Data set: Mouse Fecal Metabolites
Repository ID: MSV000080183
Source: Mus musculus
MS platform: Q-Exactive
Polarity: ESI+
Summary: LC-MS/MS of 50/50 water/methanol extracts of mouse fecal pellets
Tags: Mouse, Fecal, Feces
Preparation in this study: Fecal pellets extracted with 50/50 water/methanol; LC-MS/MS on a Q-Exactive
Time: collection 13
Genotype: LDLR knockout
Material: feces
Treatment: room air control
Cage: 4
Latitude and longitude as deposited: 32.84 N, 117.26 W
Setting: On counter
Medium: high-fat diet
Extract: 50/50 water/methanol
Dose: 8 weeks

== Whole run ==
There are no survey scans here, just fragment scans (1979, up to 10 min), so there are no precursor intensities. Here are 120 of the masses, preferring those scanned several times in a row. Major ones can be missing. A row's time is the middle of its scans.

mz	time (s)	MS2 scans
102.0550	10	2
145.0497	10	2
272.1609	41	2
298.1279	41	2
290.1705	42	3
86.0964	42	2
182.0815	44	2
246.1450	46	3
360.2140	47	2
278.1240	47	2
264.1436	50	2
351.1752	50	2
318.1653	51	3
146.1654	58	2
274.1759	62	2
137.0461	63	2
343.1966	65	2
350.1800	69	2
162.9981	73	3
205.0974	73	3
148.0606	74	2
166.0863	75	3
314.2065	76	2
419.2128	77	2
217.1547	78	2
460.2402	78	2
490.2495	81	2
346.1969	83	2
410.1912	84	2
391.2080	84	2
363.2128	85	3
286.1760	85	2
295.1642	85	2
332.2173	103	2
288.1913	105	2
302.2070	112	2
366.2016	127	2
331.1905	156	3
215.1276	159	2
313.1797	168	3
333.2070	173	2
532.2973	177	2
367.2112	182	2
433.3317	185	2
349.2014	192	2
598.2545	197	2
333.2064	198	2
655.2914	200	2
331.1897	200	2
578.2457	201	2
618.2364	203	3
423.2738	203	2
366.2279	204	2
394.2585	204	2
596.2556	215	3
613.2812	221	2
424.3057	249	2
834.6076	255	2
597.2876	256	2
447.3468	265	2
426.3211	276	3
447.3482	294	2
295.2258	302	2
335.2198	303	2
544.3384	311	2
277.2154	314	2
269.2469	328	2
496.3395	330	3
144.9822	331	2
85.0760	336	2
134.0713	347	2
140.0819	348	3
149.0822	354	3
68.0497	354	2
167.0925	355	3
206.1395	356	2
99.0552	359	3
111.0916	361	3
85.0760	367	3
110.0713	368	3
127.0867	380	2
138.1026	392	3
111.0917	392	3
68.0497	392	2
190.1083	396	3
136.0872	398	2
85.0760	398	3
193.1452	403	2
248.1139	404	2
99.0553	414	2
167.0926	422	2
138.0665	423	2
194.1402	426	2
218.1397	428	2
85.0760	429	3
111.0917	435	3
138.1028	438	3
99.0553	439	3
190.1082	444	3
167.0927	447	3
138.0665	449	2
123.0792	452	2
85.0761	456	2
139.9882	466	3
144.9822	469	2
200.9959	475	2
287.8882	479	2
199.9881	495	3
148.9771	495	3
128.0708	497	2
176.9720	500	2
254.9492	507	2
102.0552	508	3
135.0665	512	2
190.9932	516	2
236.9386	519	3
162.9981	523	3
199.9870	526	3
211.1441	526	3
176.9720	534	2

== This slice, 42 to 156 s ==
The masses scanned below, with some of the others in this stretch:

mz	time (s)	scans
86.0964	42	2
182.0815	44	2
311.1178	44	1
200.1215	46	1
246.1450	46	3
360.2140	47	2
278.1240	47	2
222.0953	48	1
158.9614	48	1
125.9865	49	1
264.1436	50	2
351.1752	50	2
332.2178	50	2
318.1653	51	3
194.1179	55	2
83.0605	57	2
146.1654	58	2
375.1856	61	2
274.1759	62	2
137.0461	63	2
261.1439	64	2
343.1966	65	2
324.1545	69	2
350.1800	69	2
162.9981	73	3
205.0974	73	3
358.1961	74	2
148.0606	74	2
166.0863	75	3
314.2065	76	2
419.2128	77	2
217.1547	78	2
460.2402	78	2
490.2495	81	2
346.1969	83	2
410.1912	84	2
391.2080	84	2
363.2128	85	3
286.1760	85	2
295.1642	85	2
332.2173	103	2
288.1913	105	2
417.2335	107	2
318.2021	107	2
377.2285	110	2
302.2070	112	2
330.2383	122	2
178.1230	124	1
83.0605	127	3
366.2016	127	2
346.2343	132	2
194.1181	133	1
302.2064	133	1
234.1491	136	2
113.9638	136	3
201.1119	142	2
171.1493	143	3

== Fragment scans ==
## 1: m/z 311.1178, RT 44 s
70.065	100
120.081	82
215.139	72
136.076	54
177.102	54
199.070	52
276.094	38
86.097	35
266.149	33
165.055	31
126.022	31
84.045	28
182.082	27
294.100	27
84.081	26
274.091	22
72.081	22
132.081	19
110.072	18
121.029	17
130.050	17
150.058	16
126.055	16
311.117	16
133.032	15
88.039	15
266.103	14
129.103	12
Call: Tentative composition C11H20NO9+. The selected precursor is its M+1 isotope peak. Estimated probability 0.75.

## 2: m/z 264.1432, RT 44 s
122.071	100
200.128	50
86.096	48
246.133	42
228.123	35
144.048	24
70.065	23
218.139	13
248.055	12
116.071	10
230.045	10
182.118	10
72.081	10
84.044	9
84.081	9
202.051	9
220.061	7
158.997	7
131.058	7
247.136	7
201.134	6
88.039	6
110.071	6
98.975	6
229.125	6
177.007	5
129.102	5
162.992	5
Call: Tentative composition C11H22NO6+. Estimated probability 0.89.
Fragment ions:
- 70.065: C4H8N+ (C7H14O6 lost)
- 72.081: C4H10N+ (C7H12O6 lost)
- 84.044: C4H6NO+ (C7H16O5 lost)
- 84.081: C5H10N+ (C6H12O6 lost)
- 86.096: C5H12N+ (C6H10O6 lost)
- 88.039: C3H6NO2+ (C8H16O4 lost)
- 116.071: C5H10NO2+ (C6H12O4 lost)
- 182.118: C10H16NO2+
- 200.128: C10H18NO3+ (CH2O2 + H2O lost)
- 218.139: C10H20NO4+ (CH2O2 lost)
- 228.123: C11H18NO4+ (2 H2O lost)
- 246.133: C11H20NO5+ (H2O lost)

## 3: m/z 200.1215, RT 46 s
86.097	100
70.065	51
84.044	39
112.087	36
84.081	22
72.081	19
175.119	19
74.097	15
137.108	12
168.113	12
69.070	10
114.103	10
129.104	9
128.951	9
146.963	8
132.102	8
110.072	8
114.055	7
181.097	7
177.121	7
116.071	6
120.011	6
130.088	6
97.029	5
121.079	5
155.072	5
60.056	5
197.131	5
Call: Small ions: 137.108 C8H13N2+, 86.097 C5H12N+, 84.081 C5H10N+, 74.097 C4H12N+, 72.081 C4H10N+, 70.065 C4H8N+, 69.070 C5H9+. Commonly read as 86.097 (leucine or isoleucine immonium), 84.081 (lysine or pipecolate immonium), 70.065 (proline immonium), though other structures fit. No formula scored well. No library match.

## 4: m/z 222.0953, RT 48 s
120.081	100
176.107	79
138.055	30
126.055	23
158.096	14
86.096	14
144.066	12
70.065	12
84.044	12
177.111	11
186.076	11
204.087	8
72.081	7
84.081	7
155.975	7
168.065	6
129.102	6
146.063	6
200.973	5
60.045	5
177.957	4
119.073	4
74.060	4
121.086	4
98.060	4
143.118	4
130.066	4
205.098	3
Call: Tentative composition C8H16NO6+. A better scan would help confirm this.

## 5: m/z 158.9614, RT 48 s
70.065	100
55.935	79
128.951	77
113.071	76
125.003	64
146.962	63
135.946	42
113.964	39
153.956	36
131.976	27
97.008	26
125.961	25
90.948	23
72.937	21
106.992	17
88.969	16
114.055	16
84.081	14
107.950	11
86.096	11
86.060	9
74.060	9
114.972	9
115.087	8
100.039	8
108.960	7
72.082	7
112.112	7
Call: Likely salt cluster ion. Estimated probability 0.97.

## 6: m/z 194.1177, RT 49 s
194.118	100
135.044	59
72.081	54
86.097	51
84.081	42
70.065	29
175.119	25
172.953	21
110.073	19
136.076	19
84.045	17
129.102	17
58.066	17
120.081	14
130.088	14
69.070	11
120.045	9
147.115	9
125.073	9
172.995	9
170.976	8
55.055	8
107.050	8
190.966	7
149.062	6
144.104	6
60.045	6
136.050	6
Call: Ion C11H16NO2+, likely [M+H]+ of C11H15NO2; structure open. Estimated probability 0.86.
Fragment ions:
- 55.055: C4H7+ (C7H9NO2 lost)
- 58.066: C3H8N+ (C8H8O2 lost)
- 60.045: C2H6NO+ (C9H10O lost)
- 69.070: C5H9+ (C6H7NO2 lost)
- 70.065: C4H8N+ (C7H8O2 lost)
- 72.081: C4H10N+ (C7H6O2 lost)
- 84.045: C4H6NO+ (C7H10O lost)
- 84.081: C5H10N+ (C6H6O2 lost)
- 86.097: C5H12N+ (C6H4O2 lost)
- 107.050: C7H7O+ (C4H9NO lost)
- 120.045: C7H6NO+ (C4H10O lost)
- 120.081: C8H10N+ (C3H6O2 lost)
- 135.044: C8H7O2+ (C3H9N lost)
- 136.076: C8H10NO+ (C3H6O lost)
- 194.118: C11H16NO2+ (precursor)

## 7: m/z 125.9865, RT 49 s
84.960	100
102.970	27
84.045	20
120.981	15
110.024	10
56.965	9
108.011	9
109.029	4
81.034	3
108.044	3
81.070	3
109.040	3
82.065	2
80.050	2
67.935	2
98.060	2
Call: Likely calcium adduct ion: CaC3H4NO2+. Estimated probability 0.65.

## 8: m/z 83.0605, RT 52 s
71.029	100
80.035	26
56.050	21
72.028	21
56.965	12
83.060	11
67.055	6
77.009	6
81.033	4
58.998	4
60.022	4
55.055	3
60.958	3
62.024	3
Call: The ion is C4H7N2+. Possibly formed in the source. Some main peaks are unassigned, so the spectrum may be mixed.

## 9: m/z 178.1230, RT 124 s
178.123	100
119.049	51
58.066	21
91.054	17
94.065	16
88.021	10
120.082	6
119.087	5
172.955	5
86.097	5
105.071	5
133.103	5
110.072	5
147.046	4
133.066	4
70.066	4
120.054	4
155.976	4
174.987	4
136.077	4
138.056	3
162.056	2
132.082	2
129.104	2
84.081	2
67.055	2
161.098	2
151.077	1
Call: The ion is C11H16NO+. Estimated probability 0.99.
Fragment ions:
- 58.066: C3H8N+ (C8H8O lost)
- 70.066: C4H8N+ (C7H8O lost)
- 86.097: C5H12N+ (C6H4O lost)
- 91.054: C7H7+ (C4H9NO lost)
- 94.065: C6H8N+ (C5H8O lost)
- 105.071: C8H9+ (C3H7NO lost)
- 119.049: C8H7O+ (C3H9N lost)
- 119.087: C9H11+ (C2H5NO lost)
- 178.123: C11H16NO+ (precursor)

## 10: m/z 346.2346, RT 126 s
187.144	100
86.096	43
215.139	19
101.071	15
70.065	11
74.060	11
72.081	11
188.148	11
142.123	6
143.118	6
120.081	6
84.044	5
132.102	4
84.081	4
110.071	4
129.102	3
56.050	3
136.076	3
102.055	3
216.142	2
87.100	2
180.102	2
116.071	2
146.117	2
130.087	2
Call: Ion C16H32N3O5+, likely [M+H]+ of C16H31N3O5; structure open. Estimated probability 0.96. Likely class: Polypeptides.
Possible structures for C16H31N3O5 [M+H]+ (probability):
- Thr-Ile-Ile, CCC(C)C(NC(=O)C(NC(=O)C(N)C(C)O)C(C)CC)C(=O)O: 0.13
- Thr-Ile-Leu, CCC(C)C(NC(=O)C(N)C(C)O)C(=O)NC(CC(C)C)C(=O)O: 0.07
- Thr-Leu-Ile, CCC(C)C(NC(=O)C(CC(C)C)NC(=O)C(N)C(C)O)C(=O)O: 0.05
- other: 0.75
Fragment ions:
- 70.065: C4H8N+
- 72.081: C4H10N+
- 74.060: C3H8NO+
- 84.044: C4H6NO+
- 86.096: C5H12N+
- 101.071: C4H9N2O+
- 120.081: C8H10N+
- 142.123: C8H16NO+
- 143.118: C7H15N2O+
- 187.144: C9H19N2O2+ (C7H13NO3 lost)
- 215.139: C10H19N2O3+ (C6H13NO2 lost)

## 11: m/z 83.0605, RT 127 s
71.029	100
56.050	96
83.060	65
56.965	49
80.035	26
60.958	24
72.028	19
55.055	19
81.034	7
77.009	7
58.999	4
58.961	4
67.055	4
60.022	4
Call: The ion is C4H7N2+. A better scan would help confirm this. Some main peaks are unassigned, so the spectrum may be mixed.

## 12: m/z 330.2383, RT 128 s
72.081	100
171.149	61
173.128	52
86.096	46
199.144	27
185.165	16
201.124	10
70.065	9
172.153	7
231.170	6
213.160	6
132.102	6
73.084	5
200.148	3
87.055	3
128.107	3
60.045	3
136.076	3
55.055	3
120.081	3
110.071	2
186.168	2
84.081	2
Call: Ion C16H32N3O4+, likely [M+H]+ of C16H31N3O4; structure open. Estimated probability 0.95.
Possible structures for C16H31N3O4 [M+H]+ (probability):
- Val-Val-Leu, CC(C)CC(NC(=O)C(NC(=O)C(N)C(C)C)C(C)C)C(=O)O: 0.29
- Val-Val-Ile, CCC(C)C(NC(=O)C(NC(=O)C(N)C(C)C)C(C)C)C(=O)O: 0.18
- other: 0.53
Fragment ions:
- 70.065: C4H8N+
- 72.081: C4H10N+
- 86.096: C5H12N+
- 132.102: C6H14NO2+ (C10H18N2O2 lost)
- 171.149: C9H19N2O+ (C7H13NO3 lost)
- 173.128: C8H17N2O2+ (C8H15NO2 lost)
- 185.165: C10H21N2O+ (C6H11NO3 lost)
- 199.144: C10H19N2O2+ (C6H13NO2 lost)
- 201.124: C9H17N2O3+ (C7H15NO lost)
- 213.160: C11H21N2O2+ (C5H11NO2 lost)
- 231.170: C11H23N2O3+ (C5H9NO lost)

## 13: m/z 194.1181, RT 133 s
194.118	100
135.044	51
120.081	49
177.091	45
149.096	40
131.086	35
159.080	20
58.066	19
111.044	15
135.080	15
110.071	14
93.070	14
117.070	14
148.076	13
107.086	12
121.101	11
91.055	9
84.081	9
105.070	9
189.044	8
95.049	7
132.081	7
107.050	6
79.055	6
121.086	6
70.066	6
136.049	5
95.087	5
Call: Ion C11H16NO2+, likely [M+H]+ of C11H15NO2; structure open. Estimated probability 0.82.
Fragment ions:
- 58.066: C3H8N+ (C8H8O2 lost)
- 70.066: C4H8N+ (C7H8O2 lost)
- 79.055: C6H7+ (C5H9NO2 lost)
- 84.081: C5H10N+ (C6H6O2 lost)
- 91.055: C7H7+ (C4H9NO2 lost)
- 93.070: C7H9+ (C4H7NO2 lost)
- 95.049: C6H7O+ (C5H9NO lost)
- 95.087: C7H11+ (C4H5NO2 lost)
- 105.070: C8H9+ (C3H7NO2 lost)
- 107.050: C7H7O+ (C4H9NO lost)
- 107.086: C8H11+ (C3H5NO2 lost)
- 111.044: C6H7O2+ (C5H9N lost)
- 117.070: C9H9+ (C2H7NO2 lost)
- 120.081: C8H10N+ (C3H6O2 lost)
- 121.101: C9H13+ (C2H3NO2 lost)
- 131.086: C10H11+ (CH5NO2 lost)
- 132.081: C9H10N+ (C2H6O2 lost)
- 135.044: C8H7O2+ (C3H9N lost)
- 135.080: C9H11O+ (C2H5NO lost)
- 148.076: C9H10NO+ (C2H6O lost)
- 149.096: C10H13O+ (CH3NO lost)
- 159.080: C11H11O+ (H2O + NH3 lost)
- 177.091: C11H13O2+ (NH3 lost)
- 194.118: C11H16NO2+ (precursor)

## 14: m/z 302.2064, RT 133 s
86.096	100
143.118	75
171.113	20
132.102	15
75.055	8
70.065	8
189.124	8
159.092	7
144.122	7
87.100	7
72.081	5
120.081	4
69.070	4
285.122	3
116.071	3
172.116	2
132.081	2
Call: Ion C14H28N3O4+, likely [M+H]+ of C14H27N3O4; structure open. Estimated probability 0.98.
Possible structures for C14H27N3O4 [M+H]+ (probability):
- CC(C)CC(N)C(=O)NCC(=O)NC(CC(C)C)C(=O)O: 0.13
- Leu-Gly-Ile, CCC(C)C(NC(=O)CNC(=O)C(N)CC(C)C)C(=O)O: 0.08
- Ile-Gly-Leu, CCC(C)C(N)C(=O)NCC(=O)NC(CC(C)C)C(=O)O: 0.07
- Ile-Gly-Ile, CCC(C)C(N)C(=O)NCC(=O)NC(C(=O)O)C(C)CC: 0.05
- other: 0.67
Fragment ions:
- 69.070: C5H9+
- 70.065: C4H8N+
- 72.081: C4H10N+
- 75.055: C2H7N2O+
- 86.096: C5H12N+
- 120.081: C8H10N+
- 132.102: C6H14NO2+ (C8H14N2O2 lost)
- 143.118: C7H15N2O+ (C7H13NO3 lost)
- 159.092: C10H11N2+
- 171.113: C8H15N2O2+ (C6H13NO2 lost)
- 189.124: C8H17N2O3+ (C6H11NO lost)

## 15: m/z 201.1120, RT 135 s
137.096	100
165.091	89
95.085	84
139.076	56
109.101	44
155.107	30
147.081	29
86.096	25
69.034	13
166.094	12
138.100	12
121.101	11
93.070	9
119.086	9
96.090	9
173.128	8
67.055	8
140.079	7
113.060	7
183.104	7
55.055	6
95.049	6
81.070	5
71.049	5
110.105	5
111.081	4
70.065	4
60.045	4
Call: Precursor loses 2 H2O to 165.091, CH2O2 to 155.107, 3 H2O to 147.081, CH2O2 + H2O to 137.096. Small ions: 121.101 C9H13+, 109.101 C8H13+, 95.085 C7H11+, 93.070 C7H9+, 67.055 C5H7+, 55.055 C4H7+. No formula scored well. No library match.

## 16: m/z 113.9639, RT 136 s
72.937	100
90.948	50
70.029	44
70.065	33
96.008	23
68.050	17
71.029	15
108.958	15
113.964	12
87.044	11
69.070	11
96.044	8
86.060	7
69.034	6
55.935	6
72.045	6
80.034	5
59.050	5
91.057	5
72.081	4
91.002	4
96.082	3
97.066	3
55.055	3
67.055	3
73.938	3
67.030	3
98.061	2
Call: Likely iron adduct ion: FeC2H4NO+. Estimated probability 0.97.

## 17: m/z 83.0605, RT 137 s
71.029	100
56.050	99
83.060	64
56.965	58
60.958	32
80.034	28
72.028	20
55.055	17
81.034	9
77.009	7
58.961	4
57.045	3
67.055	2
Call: The ion is C4H7N2+. A better scan would help confirm this. Some main peaks are unassigned, so the spectrum may be mixed.

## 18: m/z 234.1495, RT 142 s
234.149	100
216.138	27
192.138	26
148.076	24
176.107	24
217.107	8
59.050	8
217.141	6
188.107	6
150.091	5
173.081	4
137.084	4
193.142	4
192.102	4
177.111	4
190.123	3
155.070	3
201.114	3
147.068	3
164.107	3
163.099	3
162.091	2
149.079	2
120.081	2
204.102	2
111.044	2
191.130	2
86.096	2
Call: The ion is C14H20NO2+. Estimated probability 0.97.
Fragment ions:
- 59.050: C3H7O+ (C11H13NO lost)
- 86.096: C5H12N+ (C9H8O2 lost)
- 111.044: C6H7O2+ (C8H13N lost)
- 120.081: C8H10N+ (C6H10O2 lost)
- 137.084: C8H11NO+•
- 147.068: C9H9NO+•
- 148.076: C9H10NO+ (C5H10O lost)
- 150.091: C9H12NO+ (C5H8O lost)
- 162.091: C10H12NO+ (C4H8O lost)
- 163.099: C10H13NO+•
- 164.107: C10H14NO+ (C4H6O lost)
- 176.107: C11H14NO+ (C3H6O lost)
- 188.107: C12H14NO+ (C2H6O lost)
- 190.123: C12H16NO+ (C2H4O lost)
- 192.102: C11H14NO2+ (C3H6 lost)
- 192.138: C12H18NO+ (C2H2O lost)
- 201.114: C13H15NO+•
- 204.102: C12H14NO2+ (C2H6 lost)
- 216.138: C14H18NO+ (H2O lost)
- 234.149: C14H20NO2+ (precursor)

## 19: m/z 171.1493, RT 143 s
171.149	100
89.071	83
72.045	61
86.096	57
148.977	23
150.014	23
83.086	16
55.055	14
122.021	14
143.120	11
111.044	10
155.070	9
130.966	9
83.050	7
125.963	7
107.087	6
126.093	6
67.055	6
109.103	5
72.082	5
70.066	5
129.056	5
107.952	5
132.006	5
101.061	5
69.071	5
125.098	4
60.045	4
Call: Ion C9H19N2O+, likely [M+H]+ of C9H18N2O; structure open. Estimated probability 0.92.
Possible structures for C9H18N2O [M+H]+ (probability):
- 3-Cyclohexyl-1,1-dimethylurea, CN(C)C(=O)NC1CCCCC1: 0.16
- other: 0.84
Fragment ions:
- 55.055: C4H7+ (C5H12N2O lost)
- 60.045: C2H6NO+ (C7H13N lost)
- 67.055: C5H7+ (C4H12N2O lost)
- 69.071: C5H9+ (C4H10N2O lost)
- 70.066: C4H8N+ (C5H11NO lost)
- 72.045: C3H6NO+ (C6H13N lost)
- 72.082: C4H10N+ (C5H9NO lost)
- 83.050: C5H7O+ (C4H12N2 lost)
- 83.086: C6H11+ (C3H8N2O lost)
- 86.096: C5H12N+ (C4H7NO lost)
- 89.071: C3H9N2O+ (C6H10 lost)
- 107.087: C8H11+
- 171.149: C9H19N2O+ (precursor)

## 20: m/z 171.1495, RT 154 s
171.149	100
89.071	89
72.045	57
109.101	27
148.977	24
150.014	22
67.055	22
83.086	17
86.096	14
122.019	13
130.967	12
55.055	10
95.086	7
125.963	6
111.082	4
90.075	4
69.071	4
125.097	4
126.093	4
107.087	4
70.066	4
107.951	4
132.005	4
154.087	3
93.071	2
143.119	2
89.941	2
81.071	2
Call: Tentatively 3-Cyclohexyl-1,1-dimethylurea, CN(C)C(=O)NC1CCCCC1 (C9H18N2O, [M+H]+). Estimated probability 0.61.
Possible structures for C9H18N2O [M+H]+ (probability):
- 3-Cyclohexyl-1,1-dimethylurea, CN(C)C(=O)NC1CCCCC1: 0.61
- other: 0.39
Fragment ions:
- 55.055: C4H7+ (C5H12N2O lost)
- 67.055: C5H7+ (C4H12N2O lost)
- 69.071: C5H9+ (C4H10N2O lost)
- 70.066: C4H8N+ (C5H11NO lost)
- 72.045: C3H6NO+ (C6H13N lost)
- 83.086: C6H11+ (C3H8N2O lost)
- 86.096: C5H12N+ (C4H7NO lost)
- 89.071: C3H9N2O+ (C6H10 lost)
- 95.086: C7H11+ (C2H8N2O lost)
- 107.087: C8H11+
- 109.101: C8H13+ (CH6N2O lost)
- 111.082: C7H11O+ (C2H8N2 lost)
- 171.149: C9H19N2O+ (precursor)

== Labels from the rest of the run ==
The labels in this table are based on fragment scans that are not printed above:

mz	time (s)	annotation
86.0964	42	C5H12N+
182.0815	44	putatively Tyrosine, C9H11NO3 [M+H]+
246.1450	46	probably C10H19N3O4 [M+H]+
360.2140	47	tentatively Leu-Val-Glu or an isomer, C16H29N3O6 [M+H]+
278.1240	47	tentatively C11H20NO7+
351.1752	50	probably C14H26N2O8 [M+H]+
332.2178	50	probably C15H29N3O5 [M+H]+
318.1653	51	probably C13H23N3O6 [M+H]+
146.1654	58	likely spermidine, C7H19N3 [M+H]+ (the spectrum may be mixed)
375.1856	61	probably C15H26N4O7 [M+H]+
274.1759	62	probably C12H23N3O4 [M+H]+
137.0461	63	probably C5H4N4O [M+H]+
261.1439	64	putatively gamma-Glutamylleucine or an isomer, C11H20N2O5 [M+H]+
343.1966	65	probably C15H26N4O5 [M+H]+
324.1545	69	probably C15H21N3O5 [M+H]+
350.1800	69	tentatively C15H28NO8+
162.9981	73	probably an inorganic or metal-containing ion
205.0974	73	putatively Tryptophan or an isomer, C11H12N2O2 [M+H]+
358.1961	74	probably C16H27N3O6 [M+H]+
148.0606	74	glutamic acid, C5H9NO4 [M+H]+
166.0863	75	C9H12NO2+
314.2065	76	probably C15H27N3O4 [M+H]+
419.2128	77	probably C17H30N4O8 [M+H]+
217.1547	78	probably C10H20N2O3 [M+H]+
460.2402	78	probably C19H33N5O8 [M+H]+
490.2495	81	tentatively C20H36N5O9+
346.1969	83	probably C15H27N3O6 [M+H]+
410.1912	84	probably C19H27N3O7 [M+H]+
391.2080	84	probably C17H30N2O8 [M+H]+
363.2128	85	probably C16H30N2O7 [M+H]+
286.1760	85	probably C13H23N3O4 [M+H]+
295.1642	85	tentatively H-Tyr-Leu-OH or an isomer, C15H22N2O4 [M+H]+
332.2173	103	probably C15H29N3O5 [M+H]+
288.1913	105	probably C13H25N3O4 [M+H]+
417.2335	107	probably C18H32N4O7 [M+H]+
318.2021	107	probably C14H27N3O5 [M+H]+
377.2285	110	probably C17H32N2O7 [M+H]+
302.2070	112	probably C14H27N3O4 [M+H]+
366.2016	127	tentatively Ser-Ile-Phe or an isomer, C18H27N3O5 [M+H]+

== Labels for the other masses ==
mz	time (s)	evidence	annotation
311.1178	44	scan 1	perhaps an isotope peak of C11H20NO9+
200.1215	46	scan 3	not assigned
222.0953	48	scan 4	tentatively C8H16NO6+
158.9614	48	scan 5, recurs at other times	probably a salt cluster ion (perhaps background, or a peak's tail)
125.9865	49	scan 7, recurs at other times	probably a calcium adduct ion (perhaps background, or a peak's tail)
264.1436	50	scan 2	tentatively C11H22NO6+
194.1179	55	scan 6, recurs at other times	probably C11H15NO2 [M+H]+ (perhaps background, or a peak's tail)
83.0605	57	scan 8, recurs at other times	probably C4H7N2+ (the spectrum may be mixed) (perhaps background, or a peak's tail)
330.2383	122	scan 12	probably C16H31N3O4 [M+H]+
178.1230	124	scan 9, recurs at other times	C11H16NO+ (perhaps background, or a peak's tail)
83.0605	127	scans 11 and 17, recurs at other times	probably C4H7N2+ (the spectrum may be mixed) (perhaps background, or a peak's tail)
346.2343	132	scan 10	probably C16H31N3O5 [M+H]+
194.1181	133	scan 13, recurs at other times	probably C11H15NO2 [M+H]+ (perhaps background, or a peak's tail)
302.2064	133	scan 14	probably C14H27N3O4 [M+H]+
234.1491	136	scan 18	C14H20NO2+
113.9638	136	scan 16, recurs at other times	probably an iron adduct ion (perhaps background, or a peak's tail)
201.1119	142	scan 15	not assigned
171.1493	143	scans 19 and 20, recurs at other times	tentatively 3-Cyclohexyl-1,1-dimethylurea, C9H18N2O [M+H]+ (perhaps background, or a peak's tail)